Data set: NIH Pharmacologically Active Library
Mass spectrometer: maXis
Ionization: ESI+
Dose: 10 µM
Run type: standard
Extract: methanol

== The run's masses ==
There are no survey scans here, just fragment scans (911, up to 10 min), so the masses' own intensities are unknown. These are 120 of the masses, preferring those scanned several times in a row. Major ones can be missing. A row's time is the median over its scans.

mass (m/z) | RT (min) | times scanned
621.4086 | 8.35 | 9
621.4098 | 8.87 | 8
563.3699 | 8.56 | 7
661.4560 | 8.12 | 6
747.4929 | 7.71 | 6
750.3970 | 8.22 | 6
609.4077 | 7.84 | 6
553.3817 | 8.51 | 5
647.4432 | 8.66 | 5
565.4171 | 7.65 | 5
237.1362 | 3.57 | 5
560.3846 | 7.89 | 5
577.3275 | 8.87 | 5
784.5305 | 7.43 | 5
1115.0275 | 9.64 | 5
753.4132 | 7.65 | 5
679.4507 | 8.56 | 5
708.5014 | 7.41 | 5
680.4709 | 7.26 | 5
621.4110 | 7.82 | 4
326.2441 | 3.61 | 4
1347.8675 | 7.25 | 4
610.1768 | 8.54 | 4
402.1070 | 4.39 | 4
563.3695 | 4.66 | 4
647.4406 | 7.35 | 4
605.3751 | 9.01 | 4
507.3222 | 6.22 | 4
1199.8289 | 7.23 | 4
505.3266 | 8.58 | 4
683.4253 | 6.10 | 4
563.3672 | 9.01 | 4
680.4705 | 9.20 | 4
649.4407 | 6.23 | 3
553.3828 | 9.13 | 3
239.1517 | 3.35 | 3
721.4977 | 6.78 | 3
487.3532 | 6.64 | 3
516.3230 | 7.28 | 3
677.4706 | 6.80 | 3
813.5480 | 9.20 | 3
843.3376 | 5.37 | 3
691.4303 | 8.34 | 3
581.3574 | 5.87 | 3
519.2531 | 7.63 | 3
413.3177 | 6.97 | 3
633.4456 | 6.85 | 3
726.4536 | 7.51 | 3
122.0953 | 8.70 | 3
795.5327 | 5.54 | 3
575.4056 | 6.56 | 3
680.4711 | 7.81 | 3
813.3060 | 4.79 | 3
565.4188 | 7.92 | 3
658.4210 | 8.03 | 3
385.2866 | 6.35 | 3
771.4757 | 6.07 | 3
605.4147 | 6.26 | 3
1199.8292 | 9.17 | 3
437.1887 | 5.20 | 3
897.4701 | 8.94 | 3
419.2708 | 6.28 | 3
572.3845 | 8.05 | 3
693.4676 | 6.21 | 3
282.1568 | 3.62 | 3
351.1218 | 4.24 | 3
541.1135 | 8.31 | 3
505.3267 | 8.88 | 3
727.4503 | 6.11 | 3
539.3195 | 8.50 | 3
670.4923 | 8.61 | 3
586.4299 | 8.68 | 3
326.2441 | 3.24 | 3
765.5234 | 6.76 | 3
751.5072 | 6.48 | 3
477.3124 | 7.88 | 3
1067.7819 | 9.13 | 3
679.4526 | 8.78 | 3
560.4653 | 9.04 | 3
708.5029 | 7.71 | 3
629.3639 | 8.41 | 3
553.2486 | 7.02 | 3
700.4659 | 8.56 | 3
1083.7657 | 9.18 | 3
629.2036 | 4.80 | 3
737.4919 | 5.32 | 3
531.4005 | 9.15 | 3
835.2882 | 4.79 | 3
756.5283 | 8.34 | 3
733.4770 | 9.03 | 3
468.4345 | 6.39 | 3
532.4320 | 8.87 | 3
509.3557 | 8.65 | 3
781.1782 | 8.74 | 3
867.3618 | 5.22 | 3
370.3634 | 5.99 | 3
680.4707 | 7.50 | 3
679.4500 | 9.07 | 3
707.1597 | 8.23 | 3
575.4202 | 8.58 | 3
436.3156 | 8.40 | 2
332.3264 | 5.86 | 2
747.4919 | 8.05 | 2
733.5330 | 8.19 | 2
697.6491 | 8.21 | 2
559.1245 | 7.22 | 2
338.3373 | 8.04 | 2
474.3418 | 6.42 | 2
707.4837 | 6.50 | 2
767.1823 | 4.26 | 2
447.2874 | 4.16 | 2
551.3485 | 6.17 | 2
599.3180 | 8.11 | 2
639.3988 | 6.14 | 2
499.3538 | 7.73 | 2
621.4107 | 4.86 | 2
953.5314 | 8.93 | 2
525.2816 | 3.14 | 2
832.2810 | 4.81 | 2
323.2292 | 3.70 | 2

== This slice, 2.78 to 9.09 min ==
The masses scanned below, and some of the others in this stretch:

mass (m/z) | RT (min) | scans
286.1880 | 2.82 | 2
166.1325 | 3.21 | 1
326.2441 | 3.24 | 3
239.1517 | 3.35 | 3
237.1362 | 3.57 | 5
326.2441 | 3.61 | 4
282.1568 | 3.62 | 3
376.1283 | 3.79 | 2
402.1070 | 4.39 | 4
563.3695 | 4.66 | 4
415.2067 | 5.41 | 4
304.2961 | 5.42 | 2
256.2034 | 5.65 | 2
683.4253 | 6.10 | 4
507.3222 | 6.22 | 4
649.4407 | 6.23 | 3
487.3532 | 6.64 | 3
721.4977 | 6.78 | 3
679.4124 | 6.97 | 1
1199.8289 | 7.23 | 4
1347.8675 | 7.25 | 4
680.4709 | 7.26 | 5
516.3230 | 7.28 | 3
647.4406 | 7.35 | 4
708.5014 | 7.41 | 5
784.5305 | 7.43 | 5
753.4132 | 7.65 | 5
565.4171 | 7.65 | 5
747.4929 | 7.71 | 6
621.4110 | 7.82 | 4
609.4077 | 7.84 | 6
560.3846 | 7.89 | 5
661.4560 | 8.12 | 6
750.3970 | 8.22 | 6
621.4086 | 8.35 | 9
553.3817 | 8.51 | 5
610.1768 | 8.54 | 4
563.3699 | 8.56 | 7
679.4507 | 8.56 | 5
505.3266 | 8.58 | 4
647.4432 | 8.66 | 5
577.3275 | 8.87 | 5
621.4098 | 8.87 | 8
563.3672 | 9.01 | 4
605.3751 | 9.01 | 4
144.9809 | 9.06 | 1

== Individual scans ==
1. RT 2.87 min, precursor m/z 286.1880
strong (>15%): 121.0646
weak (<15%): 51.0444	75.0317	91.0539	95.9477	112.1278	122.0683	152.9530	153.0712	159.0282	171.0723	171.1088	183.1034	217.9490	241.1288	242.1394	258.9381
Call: Tentatively Mepyramine, COc1ccc(CN(CCN(C)C)c2ccccn2)cc1 or a related isomer (C17H23N3O, [M+H]+). Confidence 0.58.
Ranked candidates for C17H23N3O [M+H]+:
- Mepyramine, COc1ccc(CN(CCN(C)C)c2ccccn2)cc1: 34%
- other: 66%
Peak assignments:
- 153.0712 = C12H9+
- 121.0646 = C8H9O+
- 91.0539 = C7H7+

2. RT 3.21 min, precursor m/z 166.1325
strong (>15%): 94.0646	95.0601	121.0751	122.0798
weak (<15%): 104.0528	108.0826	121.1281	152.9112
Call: Ion C9H16N3+, likely [M+H]+ of C9H15N3; structure open. Confidence 0.79.
Ranked candidates for C9H15N3 [M+H]+:
- N',N'-dimethyl-N-pyridin-2-ylethane-1,2-diamine, CN(C)CCNc1ccccn1: 22%
- other: 78%
Peak assignments:
- 121.0751 = C7H9N2+ loss of C2H7N
- 95.0601 = C5H7N2+ loss of C4H9N
- 94.0646 = C6H8N+ loss of C3H8N2

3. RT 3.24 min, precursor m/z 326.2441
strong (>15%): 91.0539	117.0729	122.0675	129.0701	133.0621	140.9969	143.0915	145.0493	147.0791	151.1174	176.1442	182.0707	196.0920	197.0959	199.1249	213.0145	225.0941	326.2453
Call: Tentatively tolterodine, Cc1ccc(O)c(C(CCN(C(C)C)C(C)C)c2ccccc2)c1 or a related isomer (C22H31NO, [M+H]+). Some main peaks are unassigned, so the spectrum may be mixed.

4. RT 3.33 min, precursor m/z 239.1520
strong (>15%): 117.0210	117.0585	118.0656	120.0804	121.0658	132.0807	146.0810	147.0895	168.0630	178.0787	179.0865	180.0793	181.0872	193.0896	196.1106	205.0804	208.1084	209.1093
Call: Ion formula probably C16H19N2+. Confidence 0.89. Likely class: Tetrahydroisoquinolines.
Peak assignments:
- 196.1106 = C14H14N+ loss of C2H5N
- 180.0793 = C13H10N+ loss of C3H9N
- 179.0865 = C14H11+ loss of C2H8N2
- 147.0895 = C9H11N2+ loss of C7H8
- 132.0807 = C9H10N+
- 120.0804 = C8H10N+
- 118.0656 = C8H8N+

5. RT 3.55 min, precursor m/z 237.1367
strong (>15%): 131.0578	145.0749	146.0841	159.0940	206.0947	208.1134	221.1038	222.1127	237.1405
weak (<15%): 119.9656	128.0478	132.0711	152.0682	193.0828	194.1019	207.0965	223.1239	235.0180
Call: Ion C16H17N2+, likely [M+H]+ of C16H16N2; structure open. A better scan would help confirm this. Confidence 0.84.
Peak assignments:
- 237.1405 = C16H17N2+ precursor
- 223.1239 = C15H15N2+ loss of CH2
- 208.1134 = C15H14N+ loss of CH3N
- 206.0947 = C15H12N+ loss of CH5N
- 145.0749 = C9H9N2+ loss of C7H8
- 128.0478 = C9H6N+

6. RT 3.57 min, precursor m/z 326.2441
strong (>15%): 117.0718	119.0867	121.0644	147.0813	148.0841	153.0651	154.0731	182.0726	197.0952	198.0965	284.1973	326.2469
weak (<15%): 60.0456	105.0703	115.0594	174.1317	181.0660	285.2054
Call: [M+H]+ of C22H31NO; best candidate, uncertain: tolterodine, Cc1ccc(O)c(C(CCN(C(C)C)C(C)C)c2ccccc2)c1. Confidence 0.58.
Ranked candidates for C22H31NO [M+H]+:
- tolterodine, Cc1ccc(O)c(C(CCN(C(C)C)C(C)C)c2ccccc2)c1: 58%
- 2-[3-[di(propan-2-yl)amino]-1-phenylpropyl]-5-methylphenol, Cc1ccc(C(CCN(C(C)C)C(C)C)c2ccccc2)c(O)c1: 9%
- other: 33%
Peak assignments:
- 326.2469 = C22H32NO+ precursor
- 284.1973 = C19H26NO+ loss of C3H6
- 197.0952 = C14H13O+
- 147.0813 = C10H11O+
- 121.0644 = C8H9O+
- 119.0867 = C9H11+
- 105.0703 = C8H9+
- 60.0456 = C2H6NO+

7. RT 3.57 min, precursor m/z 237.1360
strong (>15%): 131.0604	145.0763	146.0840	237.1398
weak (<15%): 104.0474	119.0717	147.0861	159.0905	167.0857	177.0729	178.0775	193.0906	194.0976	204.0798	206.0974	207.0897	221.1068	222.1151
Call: Ion C16H17N2+, likely [M+H]+ of C16H16N2; structure open. Confidence 0.88.
Peak assignments:
- 237.1398 = C16H17N2+ precursor
- 221.1068 = C15H13N2+ loss of CH4
- 207.0897 = C14H11N2+ loss of C2H6
- 206.0974 = C15H12N+ loss of CH5N
- 194.0976 = C14H12N+ loss of C2H5N
- 167.0857 = C13H11+ loss of C3H6N2
- 159.0905 = C10H11N2+ loss of C6H6
- 145.0763 = C9H9N2+ loss of C7H8
- 131.0604 = C8H7N2+

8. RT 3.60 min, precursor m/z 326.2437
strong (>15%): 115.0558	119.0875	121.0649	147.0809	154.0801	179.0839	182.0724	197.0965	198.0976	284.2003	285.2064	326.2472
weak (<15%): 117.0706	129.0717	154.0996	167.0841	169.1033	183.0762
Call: [M+H]+ of C22H31NO; best candidate, uncertain: tolterodine, Cc1ccc(O)c(C(CCN(C(C)C)C(C)C)c2ccccc2)c1. Confidence 0.58.
Ranked candidates for C22H31NO [M+H]+:
- tolterodine, Cc1ccc(O)c(C(CCN(C(C)C)C(C)C)c2ccccc2)c1: 58%
- other: 42%
Peak assignments:
- 326.2472 = C22H32NO+ precursor
- 284.2003 = C19H26NO+ loss of C3H6
- 197.0965 = C14H13O+
- 179.0839 = C14H11+
- 167.0841 = C13H11+
- 147.0809 = C10H11O+
- 121.0649 = C8H9O+
- 117.0706 = C9H9+
- 115.0558 = C9H7+

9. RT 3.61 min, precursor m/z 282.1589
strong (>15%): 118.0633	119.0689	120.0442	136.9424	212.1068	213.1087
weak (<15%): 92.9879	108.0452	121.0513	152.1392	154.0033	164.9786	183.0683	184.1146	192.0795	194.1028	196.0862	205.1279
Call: [M+H]+ of C17H19N3O; best candidate, uncertain: Phentolamine, Cc1ccc(N(CC2=NCCN2)c2cccc(O)c2)cc1. Some main peaks are unassigned, so the spectrum may be mixed.

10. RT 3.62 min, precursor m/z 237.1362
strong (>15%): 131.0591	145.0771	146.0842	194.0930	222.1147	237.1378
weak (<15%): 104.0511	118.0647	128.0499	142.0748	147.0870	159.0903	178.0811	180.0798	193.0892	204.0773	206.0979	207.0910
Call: Ion C16H17N2+, likely [M+H]+ of C16H16N2; structure open. Confidence 0.86.
Peak assignments:
- 237.1378 = C16H17N2+ precursor
- 207.0910 = C14H11N2+ loss of C2H6
- 206.0979 = C15H12N+ loss of CH5N
- 180.0798 = C13H10N+ loss of C3H7N
- 159.0903 = C10H11N2+ loss of C6H6
- 145.0771 = C9H9N2+ loss of C7H8
- 131.0591 = C8H7N2+
- 128.0499 = C9H6N+
- 118.0647 = C8H8N+

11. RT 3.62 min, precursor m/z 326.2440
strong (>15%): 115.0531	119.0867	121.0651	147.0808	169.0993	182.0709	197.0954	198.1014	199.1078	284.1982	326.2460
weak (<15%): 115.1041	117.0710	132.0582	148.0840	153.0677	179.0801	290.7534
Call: [M+H]+ of C22H31NO; best candidate, uncertain: tolterodine, Cc1ccc(O)c(C(CCN(C(C)C)C(C)C)c2ccccc2)c1. Confidence 0.58.
Ranked candidates for C22H31NO [M+H]+:
- tolterodine, Cc1ccc(O)c(C(CCN(C(C)C)C(C)C)c2ccccc2)c1: 58%
- 2-[3-[di(propan-2-yl)amino]-1-phenylpropyl]-5-methylphenol, Cc1ccc(C(CCN(C(C)C)C(C)C)c2ccccc2)c(O)c1: 8%
- other: 34%
Peak assignments:
- 326.2460 = C22H32NO+ precursor
- 284.1982 = C19H26NO+ loss of C3H6
- 197.0954 = C14H13O+
- 169.0993 = C13H13+
- 153.0677 = C12H9+
- 147.0808 = C10H11O+
- 121.0651 = C8H9O+
- 119.0867 = C9H11+
- 117.0710 = C9H9+
- 115.0531 = C9H7+

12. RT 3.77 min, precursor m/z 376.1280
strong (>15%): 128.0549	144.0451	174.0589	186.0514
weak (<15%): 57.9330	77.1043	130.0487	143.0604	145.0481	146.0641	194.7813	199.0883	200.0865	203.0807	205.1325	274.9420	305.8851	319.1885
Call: Ion formula probably C21H18N3O4+. Confidence 0.56.
Peak assignments:
- 203.0807 = C11H11N2O2+
- 199.0883 = C12H11N2O+
- 186.0514 = C6H8N3O4+
- 144.0451 = C9H6NO+
- 143.0604 = C9H7N2+
- 130.0487 = C5H8NO3+

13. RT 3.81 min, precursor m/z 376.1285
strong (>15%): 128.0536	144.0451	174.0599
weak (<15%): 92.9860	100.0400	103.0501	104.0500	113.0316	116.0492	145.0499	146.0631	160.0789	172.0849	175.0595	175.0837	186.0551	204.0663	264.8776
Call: Likely Cc1onc(-c2ccccc2)c1C(=O)NCC1NC(C(=O)O)C(C)(C)S1 (C18H21N3O4S, [M+H]+). Confidence 0.74.
Ranked candidates for C18H21N3O4S [M+H]+:
- Cc1onc(-c2ccccc2)c1C(=O)NCC1NC(C(=O)O)C(C)(C)S1: 74%
- other: 26%
Peak assignments:
- 174.0599 = C7H12NO2S+
- 172.0849 = C10H10N3+
- 160.0789 = C7H14NOS+
- 146.0631 = C6H12NOS+
- 144.0451 = C9H6NO+
- 128.0536 = C6H10NS+
- 116.0492 = C8H6N+
- 104.0500 = C7H6N+
- 103.0501 = C3H7N2O2+
- 100.0400 = C4H6NO2+

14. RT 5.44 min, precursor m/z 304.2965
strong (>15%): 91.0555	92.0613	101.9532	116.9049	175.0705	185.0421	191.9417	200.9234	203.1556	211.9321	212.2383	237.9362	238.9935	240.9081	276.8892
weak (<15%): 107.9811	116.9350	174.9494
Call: Tentatively Benzododecinium, CCCCCCCCCCCC[N+](C)(C)Cc1ccccc1 or a related isomer (C21H38N, [M]+). Some main peaks are unassigned, so the spectrum may be mixed.

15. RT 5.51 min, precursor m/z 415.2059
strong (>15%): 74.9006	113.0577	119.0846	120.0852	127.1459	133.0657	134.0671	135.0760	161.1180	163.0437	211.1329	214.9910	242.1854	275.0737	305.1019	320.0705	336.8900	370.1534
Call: Ion formula probably C26H27N2O3+. A better scan would help confirm this. Some main peaks are unassigned, so the spectrum may be mixed.

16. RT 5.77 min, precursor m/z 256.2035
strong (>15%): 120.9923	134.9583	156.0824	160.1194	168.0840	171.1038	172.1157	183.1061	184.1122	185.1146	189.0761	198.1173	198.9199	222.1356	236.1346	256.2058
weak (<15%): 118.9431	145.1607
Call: Ion formula probably C18H26N+. Some main peaks are unassigned, so the spectrum may be mixed.

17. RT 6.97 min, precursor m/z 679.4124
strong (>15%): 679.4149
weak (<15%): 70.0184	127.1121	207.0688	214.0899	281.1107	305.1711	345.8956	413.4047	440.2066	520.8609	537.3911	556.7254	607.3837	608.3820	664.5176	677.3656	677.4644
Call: Ion formula probably C39H60NaO8+. This ion alone may not settle the call.

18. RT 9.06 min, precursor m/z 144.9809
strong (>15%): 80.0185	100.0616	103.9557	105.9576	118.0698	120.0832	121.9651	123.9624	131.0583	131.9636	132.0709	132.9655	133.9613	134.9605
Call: Likely inorganic or metal-containing ion. Confidence 0.80.

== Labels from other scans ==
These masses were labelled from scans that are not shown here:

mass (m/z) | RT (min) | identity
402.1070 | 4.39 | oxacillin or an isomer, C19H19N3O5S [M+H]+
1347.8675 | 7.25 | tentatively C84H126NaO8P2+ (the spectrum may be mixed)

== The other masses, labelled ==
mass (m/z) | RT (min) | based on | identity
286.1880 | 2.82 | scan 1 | tentatively Mepyramine or an isomer, C17H23N3O [M+H]+
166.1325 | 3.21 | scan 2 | probably C9H15N3 [M+H]+
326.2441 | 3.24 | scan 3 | tentatively tolterodine or an isomer, C22H31NO [M+H]+ (the spectrum may be mixed)
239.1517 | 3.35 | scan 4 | tentatively C16H19N2+
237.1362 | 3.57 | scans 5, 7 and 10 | probably C16H16N2 [M+H]+
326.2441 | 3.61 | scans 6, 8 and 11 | tentatively tolterodine, C22H31NO [M+H]+
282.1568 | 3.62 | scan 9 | tentatively Phentolamine, C17H19N3O [M+H]+ (the spectrum may be mixed)
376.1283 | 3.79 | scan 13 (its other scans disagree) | likely Cc1onc(-c2ccccc2)c1C(=O)NCC1NC(C(=O)O)C(C)(C)S1, C18H21N3O4S [M+H]+
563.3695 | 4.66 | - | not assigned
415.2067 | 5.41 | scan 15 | tentatively C26H27N2O3+ (the spectrum may be mixed)
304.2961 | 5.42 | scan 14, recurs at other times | tentatively Benzododecinium or an isomer, C21H38N [M]+ (the spectrum may be mixed), usually a lab contaminant (perhaps background, or a peak's tail)
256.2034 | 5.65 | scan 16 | tentatively C18H26N+ (the spectrum may be mixed)
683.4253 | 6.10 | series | likely a PEG-type polymer or detergent, in a series with steps of C2H4O
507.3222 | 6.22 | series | likely a PEG-type polymer or detergent, in a series with steps of C2H4O
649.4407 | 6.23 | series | likely a PEG-type polymer or detergent, in a series with steps of C2H4O
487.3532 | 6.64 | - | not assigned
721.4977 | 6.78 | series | likely a PEG-type polymer or detergent, in a series with steps of C2H4O
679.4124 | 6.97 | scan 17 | tentatively C39H60NaO8+
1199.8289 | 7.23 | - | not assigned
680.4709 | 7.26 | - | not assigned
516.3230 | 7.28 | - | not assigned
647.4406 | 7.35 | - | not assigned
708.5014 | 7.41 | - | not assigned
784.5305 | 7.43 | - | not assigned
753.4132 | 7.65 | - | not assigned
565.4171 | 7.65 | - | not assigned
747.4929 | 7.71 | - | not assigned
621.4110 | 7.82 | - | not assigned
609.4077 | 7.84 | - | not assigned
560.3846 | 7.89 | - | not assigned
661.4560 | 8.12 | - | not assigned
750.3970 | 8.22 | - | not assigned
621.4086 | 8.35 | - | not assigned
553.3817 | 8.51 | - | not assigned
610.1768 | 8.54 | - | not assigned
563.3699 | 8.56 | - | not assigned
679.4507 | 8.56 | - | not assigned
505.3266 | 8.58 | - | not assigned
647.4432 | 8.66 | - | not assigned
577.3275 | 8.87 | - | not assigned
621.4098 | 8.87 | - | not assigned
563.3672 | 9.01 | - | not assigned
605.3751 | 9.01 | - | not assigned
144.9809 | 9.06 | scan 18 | probably an inorganic or metal-containing ion